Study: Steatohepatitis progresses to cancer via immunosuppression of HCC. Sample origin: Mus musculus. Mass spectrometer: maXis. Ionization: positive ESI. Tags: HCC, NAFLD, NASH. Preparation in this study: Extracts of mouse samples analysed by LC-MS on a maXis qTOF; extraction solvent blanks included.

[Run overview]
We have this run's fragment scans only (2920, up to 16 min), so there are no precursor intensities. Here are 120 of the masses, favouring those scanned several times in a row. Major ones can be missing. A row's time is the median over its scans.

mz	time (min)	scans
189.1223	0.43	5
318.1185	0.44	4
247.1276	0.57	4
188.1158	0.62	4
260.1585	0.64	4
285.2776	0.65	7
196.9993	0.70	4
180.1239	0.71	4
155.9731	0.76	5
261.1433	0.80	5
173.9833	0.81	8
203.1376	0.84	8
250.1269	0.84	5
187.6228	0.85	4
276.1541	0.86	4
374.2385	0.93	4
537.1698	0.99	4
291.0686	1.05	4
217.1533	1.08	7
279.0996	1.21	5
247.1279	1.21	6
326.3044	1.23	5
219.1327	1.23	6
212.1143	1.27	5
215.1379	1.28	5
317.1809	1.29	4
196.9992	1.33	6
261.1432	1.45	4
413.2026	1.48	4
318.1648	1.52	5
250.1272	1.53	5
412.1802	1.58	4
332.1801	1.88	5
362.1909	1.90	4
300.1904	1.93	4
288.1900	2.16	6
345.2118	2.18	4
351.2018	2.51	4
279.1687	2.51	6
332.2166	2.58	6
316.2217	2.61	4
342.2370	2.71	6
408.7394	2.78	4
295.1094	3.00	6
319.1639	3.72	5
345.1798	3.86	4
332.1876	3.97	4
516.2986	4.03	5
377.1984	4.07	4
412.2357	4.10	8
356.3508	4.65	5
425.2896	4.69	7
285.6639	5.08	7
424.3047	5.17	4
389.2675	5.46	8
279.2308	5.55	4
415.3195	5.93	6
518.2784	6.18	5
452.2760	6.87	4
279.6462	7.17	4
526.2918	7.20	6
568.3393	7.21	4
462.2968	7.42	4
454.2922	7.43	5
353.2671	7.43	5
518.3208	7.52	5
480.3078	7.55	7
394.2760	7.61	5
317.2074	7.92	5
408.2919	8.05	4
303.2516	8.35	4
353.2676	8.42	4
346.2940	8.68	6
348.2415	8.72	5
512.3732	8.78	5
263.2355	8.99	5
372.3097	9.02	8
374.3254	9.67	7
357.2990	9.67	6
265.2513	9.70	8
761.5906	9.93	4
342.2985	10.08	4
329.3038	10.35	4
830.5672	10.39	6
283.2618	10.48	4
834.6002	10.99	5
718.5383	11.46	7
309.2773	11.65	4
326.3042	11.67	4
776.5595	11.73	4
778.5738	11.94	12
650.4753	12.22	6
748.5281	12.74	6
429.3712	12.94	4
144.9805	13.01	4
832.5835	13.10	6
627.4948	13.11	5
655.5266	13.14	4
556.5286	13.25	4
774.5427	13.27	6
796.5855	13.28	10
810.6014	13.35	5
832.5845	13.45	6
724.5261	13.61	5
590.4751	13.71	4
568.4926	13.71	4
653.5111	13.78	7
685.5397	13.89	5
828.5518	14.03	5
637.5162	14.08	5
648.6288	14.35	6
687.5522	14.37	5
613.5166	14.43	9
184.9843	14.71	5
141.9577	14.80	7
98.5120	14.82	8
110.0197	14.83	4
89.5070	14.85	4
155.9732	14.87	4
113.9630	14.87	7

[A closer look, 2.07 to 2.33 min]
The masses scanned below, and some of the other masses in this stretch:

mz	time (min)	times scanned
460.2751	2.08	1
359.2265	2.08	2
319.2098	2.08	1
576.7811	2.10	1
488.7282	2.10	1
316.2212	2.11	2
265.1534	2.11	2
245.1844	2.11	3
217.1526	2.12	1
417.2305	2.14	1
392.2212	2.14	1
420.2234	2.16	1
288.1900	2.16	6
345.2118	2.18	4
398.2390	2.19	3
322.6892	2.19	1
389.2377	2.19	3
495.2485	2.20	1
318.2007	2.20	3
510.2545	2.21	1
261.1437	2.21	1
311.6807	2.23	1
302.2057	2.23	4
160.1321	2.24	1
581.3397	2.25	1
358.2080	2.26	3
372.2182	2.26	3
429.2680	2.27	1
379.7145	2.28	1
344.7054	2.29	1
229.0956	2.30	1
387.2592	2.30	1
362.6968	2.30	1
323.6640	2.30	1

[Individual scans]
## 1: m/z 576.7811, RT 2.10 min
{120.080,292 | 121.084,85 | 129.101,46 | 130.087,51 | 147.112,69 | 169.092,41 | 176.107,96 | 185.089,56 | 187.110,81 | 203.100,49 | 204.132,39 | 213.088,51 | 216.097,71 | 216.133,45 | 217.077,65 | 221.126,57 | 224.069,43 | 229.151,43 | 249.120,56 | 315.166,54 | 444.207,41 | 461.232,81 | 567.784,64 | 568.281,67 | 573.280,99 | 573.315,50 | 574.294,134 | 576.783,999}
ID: Small ions: 130.087 C6H12NO2+.

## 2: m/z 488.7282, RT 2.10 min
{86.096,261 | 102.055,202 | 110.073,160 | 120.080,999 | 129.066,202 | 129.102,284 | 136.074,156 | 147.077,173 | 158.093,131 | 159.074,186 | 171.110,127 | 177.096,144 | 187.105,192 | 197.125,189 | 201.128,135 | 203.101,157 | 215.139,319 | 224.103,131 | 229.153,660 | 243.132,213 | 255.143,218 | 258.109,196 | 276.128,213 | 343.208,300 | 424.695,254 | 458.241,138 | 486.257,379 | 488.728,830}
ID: Small ions: 120.080 C8H10N+, 102.055 C4H8NO2+, 86.096 C5H12N+. Often a marker: 120.080 (phenylalanine immonium), 86.096 (leucine or isoleucine immonium); isomers are possible.

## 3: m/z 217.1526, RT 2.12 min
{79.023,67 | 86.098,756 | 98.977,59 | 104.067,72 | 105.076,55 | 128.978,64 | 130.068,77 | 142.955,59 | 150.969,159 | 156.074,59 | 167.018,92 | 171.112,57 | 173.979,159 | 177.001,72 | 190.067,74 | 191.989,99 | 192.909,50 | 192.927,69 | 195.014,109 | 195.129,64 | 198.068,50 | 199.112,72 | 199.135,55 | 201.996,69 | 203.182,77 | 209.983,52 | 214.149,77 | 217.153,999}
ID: Composition C10H21N2O3+; not identified further. This scan alone may not settle the call.

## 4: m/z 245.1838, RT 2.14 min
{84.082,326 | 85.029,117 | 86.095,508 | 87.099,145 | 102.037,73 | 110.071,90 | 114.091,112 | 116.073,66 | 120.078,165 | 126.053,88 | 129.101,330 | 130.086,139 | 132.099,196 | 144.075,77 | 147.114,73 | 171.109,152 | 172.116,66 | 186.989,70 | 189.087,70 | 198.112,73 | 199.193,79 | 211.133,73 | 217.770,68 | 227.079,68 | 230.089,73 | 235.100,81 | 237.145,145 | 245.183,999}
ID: Composition C12H25N2O3+; not identified further. This scan alone may not settle the call.

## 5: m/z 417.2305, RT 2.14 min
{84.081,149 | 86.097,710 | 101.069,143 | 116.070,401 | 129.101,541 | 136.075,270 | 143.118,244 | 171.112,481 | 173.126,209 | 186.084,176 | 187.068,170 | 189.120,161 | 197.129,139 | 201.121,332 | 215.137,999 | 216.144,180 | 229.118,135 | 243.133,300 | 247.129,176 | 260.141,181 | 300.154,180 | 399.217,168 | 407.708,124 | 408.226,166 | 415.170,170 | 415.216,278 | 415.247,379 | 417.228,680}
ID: C18H33N4O7+; most likely C18H32N4O7 as [M+H]+. No structure assigned. Estimated probability 0.76.
Annotated peaks:
  417.228 C18H33N4O7+ (precursor)
  300.154 C13H22N3O5+
  247.129 C10H19N2O5+
  243.133 C11H19N2O4+
  229.118 C10H17N2O4+
  215.137 C10H19N2O3+
  201.121 C9H17N2O3+
  197.129 C10H17N2O2+
  173.126 C8H17N2O2+
  171.112 C8H15N2O2+
  143.118 C7H15N2O+
  136.075 C8H10NO+
  129.101 C6H13N2O+
  116.070 C5H10NO2+
  101.069 C4H9N2O+
  86.097 C5H12N+
  84.081 C5H10N+

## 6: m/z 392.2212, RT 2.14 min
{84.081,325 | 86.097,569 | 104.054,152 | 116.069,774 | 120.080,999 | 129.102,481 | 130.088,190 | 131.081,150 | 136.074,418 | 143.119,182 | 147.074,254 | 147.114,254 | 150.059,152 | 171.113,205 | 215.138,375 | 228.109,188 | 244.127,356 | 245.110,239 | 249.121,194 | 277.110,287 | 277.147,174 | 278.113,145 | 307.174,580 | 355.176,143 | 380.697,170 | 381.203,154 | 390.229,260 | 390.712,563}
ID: Small ions: 147.074 C5H11N2O3+, 143.119 C7H15N2O+, 116.069 C5H10NO2+, 86.097 C5H12N+, 84.081 C5H10N+. Often a marker: 86.097 (leucine or isoleucine immonium), 84.081 (lysine or pipecolate immonium); isomers are possible.

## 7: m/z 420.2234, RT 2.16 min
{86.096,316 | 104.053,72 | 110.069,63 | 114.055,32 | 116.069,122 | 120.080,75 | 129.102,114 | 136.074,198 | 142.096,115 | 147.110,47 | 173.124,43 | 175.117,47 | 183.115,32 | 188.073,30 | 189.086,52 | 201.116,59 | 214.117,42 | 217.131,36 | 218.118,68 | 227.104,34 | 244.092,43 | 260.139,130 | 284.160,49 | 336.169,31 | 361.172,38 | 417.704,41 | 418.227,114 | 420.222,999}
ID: C20H30N5O5+; most likely C20H29N5O5 as [M+H]+. No structure assigned. Estimated probability 0.87. Likely class: Carboxylic acids and derivatives. This scan alone may not settle the call.
Annotated peaks:
  420.222 C20H30N5O5+ (precursor)
  361.172 C19H25N2O5+
  284.160 C13H22N3O4+
  260.139 C14H18N3O2+
  244.092 C9H14N3O5+
  218.118 C13H16NO2+
  214.117 C9H16N3O3+
  189.086 C7H13N2O4+
  183.115 C14H15+
  175.117 C6H15N4O2+
  142.096 C6H12N3O+
  136.074 C8H10NO+
  129.102 C6H13N2O+
  120.080 C8H10N+
  114.055 C5H8NO2+
  86.096 C5H12N+
Candidates for C20H29N5O5 [M+H]+, with the chance of each:
  0.19 NC(N)=NCCCCC(=O)NC(Cc1ccc(O)cc1)C(=O)N1CCCC1C(=O)O (in silico)
  0.81 not listed

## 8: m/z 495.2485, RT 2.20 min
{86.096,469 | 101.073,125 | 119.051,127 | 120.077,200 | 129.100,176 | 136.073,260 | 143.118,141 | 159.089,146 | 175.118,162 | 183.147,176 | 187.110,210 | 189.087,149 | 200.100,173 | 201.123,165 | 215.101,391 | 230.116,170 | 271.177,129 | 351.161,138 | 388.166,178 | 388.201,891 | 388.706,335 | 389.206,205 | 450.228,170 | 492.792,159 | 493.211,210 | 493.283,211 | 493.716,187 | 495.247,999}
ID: Precursor loses CH3NO to 450.228. Small ions: 86.096 C5H12N+. Often a marker: 86.096 (leucine or isoleucine immonium); isomers are possible.

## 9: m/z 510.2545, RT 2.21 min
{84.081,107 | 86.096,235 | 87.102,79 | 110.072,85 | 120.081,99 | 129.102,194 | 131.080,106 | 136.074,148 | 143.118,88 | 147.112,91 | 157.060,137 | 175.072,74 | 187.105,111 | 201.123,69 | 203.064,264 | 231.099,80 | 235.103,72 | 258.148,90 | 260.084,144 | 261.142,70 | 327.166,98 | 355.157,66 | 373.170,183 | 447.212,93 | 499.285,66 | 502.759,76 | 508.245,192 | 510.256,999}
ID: Best ion formula, uncertain: C23H36N5O8+. This ion alone may not settle the call. Estimated probability 0.68.
Annotated peaks:
  510.256 C23H36N5O8+ (precursor)
  373.170 C15H25N4O7+
  355.157 C15H23N4O6+
  261.142 C11H21N2O5+
  258.148 C16H20NO2+
  235.103 C7H15N4O5+
  203.064 C7H11N2O5+
  201.123 C9H17N2O3+
  175.072 C6H11N2O4+
  157.060 C6H9N2O3+
  147.112 C6H15N2O2+
  143.118 C7H15N2O+
  136.074 C8H10NO+
  131.080 C5H11N2O2+
  129.102 C6H13N2O+
  120.081 C8H10N+
  86.096 C5H12N+
  84.081 C5H10N+

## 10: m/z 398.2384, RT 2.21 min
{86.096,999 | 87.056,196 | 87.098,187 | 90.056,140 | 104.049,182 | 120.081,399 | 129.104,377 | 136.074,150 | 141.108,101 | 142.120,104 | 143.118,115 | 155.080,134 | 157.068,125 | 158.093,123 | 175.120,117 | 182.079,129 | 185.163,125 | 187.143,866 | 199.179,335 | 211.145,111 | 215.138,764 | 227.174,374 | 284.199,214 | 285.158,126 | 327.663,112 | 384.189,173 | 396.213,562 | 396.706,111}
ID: Small ions: 143.118 C7H15N2O+, 120.081 C8H10N+, 87.056 C3H7N2O+, 86.096 C5H12N+. Often a marker: 120.081 (phenylalanine immonium), 86.096 (leucine or isoleucine immonium); isomers are possible.

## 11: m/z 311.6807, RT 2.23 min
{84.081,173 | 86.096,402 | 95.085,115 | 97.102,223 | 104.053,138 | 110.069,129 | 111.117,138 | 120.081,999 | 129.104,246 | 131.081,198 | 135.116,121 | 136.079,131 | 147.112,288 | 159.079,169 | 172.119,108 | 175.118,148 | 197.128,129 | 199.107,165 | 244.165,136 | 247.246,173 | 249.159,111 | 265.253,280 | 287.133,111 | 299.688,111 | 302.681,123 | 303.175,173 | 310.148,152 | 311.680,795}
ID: Small ions: 111.117 C8H15+, 97.102 C7H13+, 95.085 C7H11+, 86.096 C5H12N+, 84.081 C5H10N+. Often a marker: 86.096 (leucine or isoleucine immonium), 84.081 (lysine or pipecolate immonium); isomers are possible.

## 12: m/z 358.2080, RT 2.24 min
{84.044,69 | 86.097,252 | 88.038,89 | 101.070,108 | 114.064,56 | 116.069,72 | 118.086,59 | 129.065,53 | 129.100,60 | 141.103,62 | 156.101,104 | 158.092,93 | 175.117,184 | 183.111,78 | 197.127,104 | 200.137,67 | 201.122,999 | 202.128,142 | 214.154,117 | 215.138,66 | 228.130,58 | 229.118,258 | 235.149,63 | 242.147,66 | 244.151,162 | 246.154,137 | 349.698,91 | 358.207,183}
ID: Small ions: 118.086 C5H12NO2+, 116.069 C5H10NO2+, 114.064 C4H8N3O+, 101.070 C4H9N2O+, 88.038 C3H6NO2+, 86.097 C5H12N+, 84.044 C4H6NO+. Often a marker: 86.097 (leucine or isoleucine immonium); isomers are possible.

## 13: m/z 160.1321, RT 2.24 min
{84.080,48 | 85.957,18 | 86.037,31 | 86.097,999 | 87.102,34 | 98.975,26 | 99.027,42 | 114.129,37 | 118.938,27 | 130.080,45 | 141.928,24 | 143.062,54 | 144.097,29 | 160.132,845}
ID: Composition C8H18NO2+; not identified further. This scan alone may not settle the call. Estimated probability 0.98.
Annotated peaks:
  160.132 C8H18NO2+ (precursor)
  86.097 C5H12N+
  84.080 C5H10N+

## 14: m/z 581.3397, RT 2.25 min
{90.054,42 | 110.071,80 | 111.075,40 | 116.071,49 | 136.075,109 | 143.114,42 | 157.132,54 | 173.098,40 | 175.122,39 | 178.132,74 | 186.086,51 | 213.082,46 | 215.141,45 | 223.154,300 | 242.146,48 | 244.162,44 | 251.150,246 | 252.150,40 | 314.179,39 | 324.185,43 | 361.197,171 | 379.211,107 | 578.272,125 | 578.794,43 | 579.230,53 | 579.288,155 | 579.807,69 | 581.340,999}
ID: C26H45N8O7+; most likely C26H44N8O7 as [M+H]+. No structure assigned. This scan alone may not settle the call. Estimated probability 0.91.
Annotated peaks:
  581.340 C26H45N8O7+ (precursor)
  324.185 C11H26N5O6+
  215.141 C15H19O+
  186.086 C7H12N3O3+
  178.132 C10H16N3+
  175.122 C11H15N2+
  136.075 C8H10NO+
  116.071 C5H10NO2+
  110.071 C5H8N3+
  90.054 C3H8NO2+

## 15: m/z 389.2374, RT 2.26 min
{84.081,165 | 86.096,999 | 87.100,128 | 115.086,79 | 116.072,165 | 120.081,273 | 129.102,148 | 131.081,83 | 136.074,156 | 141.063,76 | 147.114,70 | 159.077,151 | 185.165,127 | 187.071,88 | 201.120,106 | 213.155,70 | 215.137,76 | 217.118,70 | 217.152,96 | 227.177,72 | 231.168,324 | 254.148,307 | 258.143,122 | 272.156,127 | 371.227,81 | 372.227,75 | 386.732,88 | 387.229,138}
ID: C17H33N4O6+; most likely C17H32N4O6 as [M+H]+. No structure assigned. Estimated probability 0.93. Likely class: Polypeptides.
Annotated peaks:
  371.227 C17H31N4O5+
  258.143 C11H20N3O4+
  254.148 C12H20N3O3+
  231.168 C11H23N2O3+
  217.152 C10H21N2O3+
  217.118 C9H17N2O4+
  215.137 C10H19N2O3+
  187.071 C7H11N2O4+
  185.165 C10H21N2O+
  159.077 C6H11N2O3+
  136.074 C8H10NO+
  131.081 C5H11N2O2+
  129.102 C6H13N2O+
  120.081 C8H10N+
  115.086 C5H11N2O+
  86.096 C5H12N+
  84.081 C5H10N+

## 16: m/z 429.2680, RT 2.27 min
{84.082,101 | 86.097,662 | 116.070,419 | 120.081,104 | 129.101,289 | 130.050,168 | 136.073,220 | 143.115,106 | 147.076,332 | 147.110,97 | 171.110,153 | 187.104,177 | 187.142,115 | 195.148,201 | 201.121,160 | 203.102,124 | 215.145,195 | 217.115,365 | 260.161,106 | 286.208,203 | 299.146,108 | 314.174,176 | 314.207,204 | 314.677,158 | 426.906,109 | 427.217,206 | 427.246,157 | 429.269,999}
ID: C20H37N4O6+; most likely C20H36N4O6 as [M+H]+. No structure assigned. This scan alone may not settle the call. Estimated probability 0.89.
Annotated peaks:
  429.269 C20H37N4O6+ (precursor)
  314.207 C15H28N3O4+
  314.174 C19H24NO3+
  299.146 C15H23O6+
  286.208 C14H28N3O3+
  217.115 C9H17N2O4+
  203.102 C8H15N2O4+
  201.121 C9H17N2O3+
  195.148 C11H19N2O+
  187.142 C9H19N2O2+
  147.076 C5H11N2O3+
  130.050 C5H8NO3+
  129.101 C6H13N2O+
  120.081 C8H10N+
  116.070 C5H10NO2+
  86.097 C5H12N+

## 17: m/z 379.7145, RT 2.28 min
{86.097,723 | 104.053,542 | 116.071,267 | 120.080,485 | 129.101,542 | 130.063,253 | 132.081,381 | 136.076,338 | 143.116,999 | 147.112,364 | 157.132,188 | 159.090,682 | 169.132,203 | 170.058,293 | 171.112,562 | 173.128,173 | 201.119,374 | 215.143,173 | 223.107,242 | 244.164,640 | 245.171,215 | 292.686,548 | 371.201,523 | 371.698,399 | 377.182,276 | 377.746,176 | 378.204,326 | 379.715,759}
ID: Small ions: 116.071 C5H10NO2+, 86.097 C5H12N+. Often a marker: 86.097 (leucine or isoleucine immonium); isomers are possible.

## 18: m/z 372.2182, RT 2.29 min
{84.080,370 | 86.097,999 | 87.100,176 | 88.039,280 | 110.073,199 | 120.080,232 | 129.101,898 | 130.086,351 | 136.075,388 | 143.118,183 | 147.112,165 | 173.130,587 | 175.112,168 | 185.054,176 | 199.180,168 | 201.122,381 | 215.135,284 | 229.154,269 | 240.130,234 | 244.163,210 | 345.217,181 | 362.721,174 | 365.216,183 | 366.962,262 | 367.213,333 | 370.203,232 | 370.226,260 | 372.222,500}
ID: Small ions: 88.039 C3H6NO2+, 86.097 C5H12N+, 84.080 C5H10N+. Often a marker: 86.097 (leucine or isoleucine immonium), 84.080 (lysine or pipecolate immonium); isomers are possible.

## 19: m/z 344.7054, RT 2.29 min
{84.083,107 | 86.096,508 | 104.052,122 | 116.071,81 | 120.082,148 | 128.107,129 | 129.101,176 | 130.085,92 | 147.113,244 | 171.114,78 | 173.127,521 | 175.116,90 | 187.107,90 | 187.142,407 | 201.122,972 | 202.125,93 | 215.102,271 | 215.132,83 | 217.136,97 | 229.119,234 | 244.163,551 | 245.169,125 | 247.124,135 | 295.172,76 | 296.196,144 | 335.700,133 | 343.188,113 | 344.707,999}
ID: Small ions: 116.071 C5H10NO2+, 86.096 C5H12N+. Often a marker: 86.096 (leucine or isoleucine immonium); isomers are possible.

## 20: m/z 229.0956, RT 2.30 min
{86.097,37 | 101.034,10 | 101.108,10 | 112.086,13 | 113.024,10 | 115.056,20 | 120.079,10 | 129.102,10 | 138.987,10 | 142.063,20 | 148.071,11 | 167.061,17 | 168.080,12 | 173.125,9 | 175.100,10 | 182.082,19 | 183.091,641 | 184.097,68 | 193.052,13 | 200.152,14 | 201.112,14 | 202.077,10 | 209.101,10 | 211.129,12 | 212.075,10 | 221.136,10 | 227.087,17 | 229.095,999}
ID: Best ion formula, uncertain: C13H13N2O2+. Estimated probability 0.76.
Annotated peaks:
  229.095 C13H13N2O2+ (precursor)
  183.091 C12H11N2+
Candidates for C13H12N2O2 [M+H]+, with the chance of each:
  0.31 CC1=NC(C(=O)O)Cc2c1[nH]c1ccccc21
  0.69 not listed

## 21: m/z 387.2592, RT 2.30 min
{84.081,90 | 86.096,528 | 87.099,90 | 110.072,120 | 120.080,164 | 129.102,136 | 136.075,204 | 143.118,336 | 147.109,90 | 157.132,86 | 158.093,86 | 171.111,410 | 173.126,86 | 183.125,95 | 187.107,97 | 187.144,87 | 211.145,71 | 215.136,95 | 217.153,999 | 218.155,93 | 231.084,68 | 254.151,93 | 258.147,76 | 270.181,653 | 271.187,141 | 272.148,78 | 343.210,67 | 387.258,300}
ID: C18H35N4O5+; most likely C18H34N4O5 as [M+H]+. No structure assigned. Estimated probability 0.96. Likely class: Polypeptides.
Annotated peaks:
  387.258 C18H35N4O5+ (precursor)
  272.148 C13H22NO5+
  270.181 C13H24N3O3+
  258.147 C16H20NO2+
  217.153 C10H21N2O3+
  215.136 C10H19N2O3+
  211.145 C11H19N2O2+
  187.144 C9H19N2O2+
  187.107 C8H15N2O3+
  173.126 C8H17N2O2+
  171.111 C8H15N2O2+
  158.093 C6H12N3O2+
  157.132 C8H17N2O+
  143.118 C7H15N2O+
  136.075 C8H10NO+
  129.102 C6H13N2O+
  120.080 C8H10N+
  86.096 C5H12N+
  84.081 C5H10N+

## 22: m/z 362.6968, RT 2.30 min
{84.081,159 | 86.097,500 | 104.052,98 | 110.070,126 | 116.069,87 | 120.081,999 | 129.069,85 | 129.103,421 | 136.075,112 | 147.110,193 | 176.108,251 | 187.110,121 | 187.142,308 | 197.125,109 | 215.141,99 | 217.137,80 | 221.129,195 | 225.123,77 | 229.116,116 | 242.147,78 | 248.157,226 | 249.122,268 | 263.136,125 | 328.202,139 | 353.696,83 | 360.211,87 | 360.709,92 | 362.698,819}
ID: Small ions: 120.081 C8H10N+, 116.069 C5H10NO2+, 86.097 C5H12N+, 84.081 C5H10N+. Often a marker: 120.081 (phenylalanine immonium), 86.097 (leucine or isoleucine immonium), 84.081 (lysine or pipecolate immonium); isomers are possible.

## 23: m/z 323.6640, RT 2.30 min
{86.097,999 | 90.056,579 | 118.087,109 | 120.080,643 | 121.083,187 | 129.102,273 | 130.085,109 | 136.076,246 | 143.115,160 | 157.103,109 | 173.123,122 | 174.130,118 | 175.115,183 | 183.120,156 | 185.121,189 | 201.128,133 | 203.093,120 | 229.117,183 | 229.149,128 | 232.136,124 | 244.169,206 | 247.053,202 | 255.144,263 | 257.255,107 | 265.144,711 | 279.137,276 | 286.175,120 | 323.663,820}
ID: Small ions: 90.056 C3H8NO2+, 86.097 C5H12N+. Often a marker: 86.097 (leucine or isoleucine immonium); isomers are possible.

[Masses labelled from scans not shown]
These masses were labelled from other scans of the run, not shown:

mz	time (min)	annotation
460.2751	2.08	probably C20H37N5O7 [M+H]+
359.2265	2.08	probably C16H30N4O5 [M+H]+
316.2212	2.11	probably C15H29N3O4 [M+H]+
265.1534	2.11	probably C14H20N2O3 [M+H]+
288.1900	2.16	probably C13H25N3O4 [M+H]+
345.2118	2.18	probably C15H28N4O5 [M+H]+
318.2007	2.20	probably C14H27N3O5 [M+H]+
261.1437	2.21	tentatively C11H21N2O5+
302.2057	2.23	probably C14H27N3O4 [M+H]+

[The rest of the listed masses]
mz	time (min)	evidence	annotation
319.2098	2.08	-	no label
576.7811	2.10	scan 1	no label
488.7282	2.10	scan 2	no label
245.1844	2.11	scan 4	probably C12H25N2O3+
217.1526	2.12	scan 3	probably C10H21N2O3+
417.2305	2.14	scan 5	probably C18H32N4O7 [M+H]+
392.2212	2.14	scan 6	no label
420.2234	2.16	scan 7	probably C20H29N5O5 [M+H]+
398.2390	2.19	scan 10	no label
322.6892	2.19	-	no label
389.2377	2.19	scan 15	probably C17H32N4O6 [M+H]+
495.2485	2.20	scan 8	no label
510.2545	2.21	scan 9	tentatively C23H36N5O8+
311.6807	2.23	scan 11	no label
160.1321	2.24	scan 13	probably C8H18NO2+
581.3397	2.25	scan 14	probably C26H44N8O7 [M+H]+
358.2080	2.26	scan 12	no label
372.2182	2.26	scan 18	no label
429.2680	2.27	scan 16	probably C20H36N4O6 [M+H]+
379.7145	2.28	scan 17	no label
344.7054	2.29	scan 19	no label
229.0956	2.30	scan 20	tentatively C13H13N2O2+
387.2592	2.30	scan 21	probably C18H34N4O5 [M+H]+
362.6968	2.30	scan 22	no label
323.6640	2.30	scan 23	no label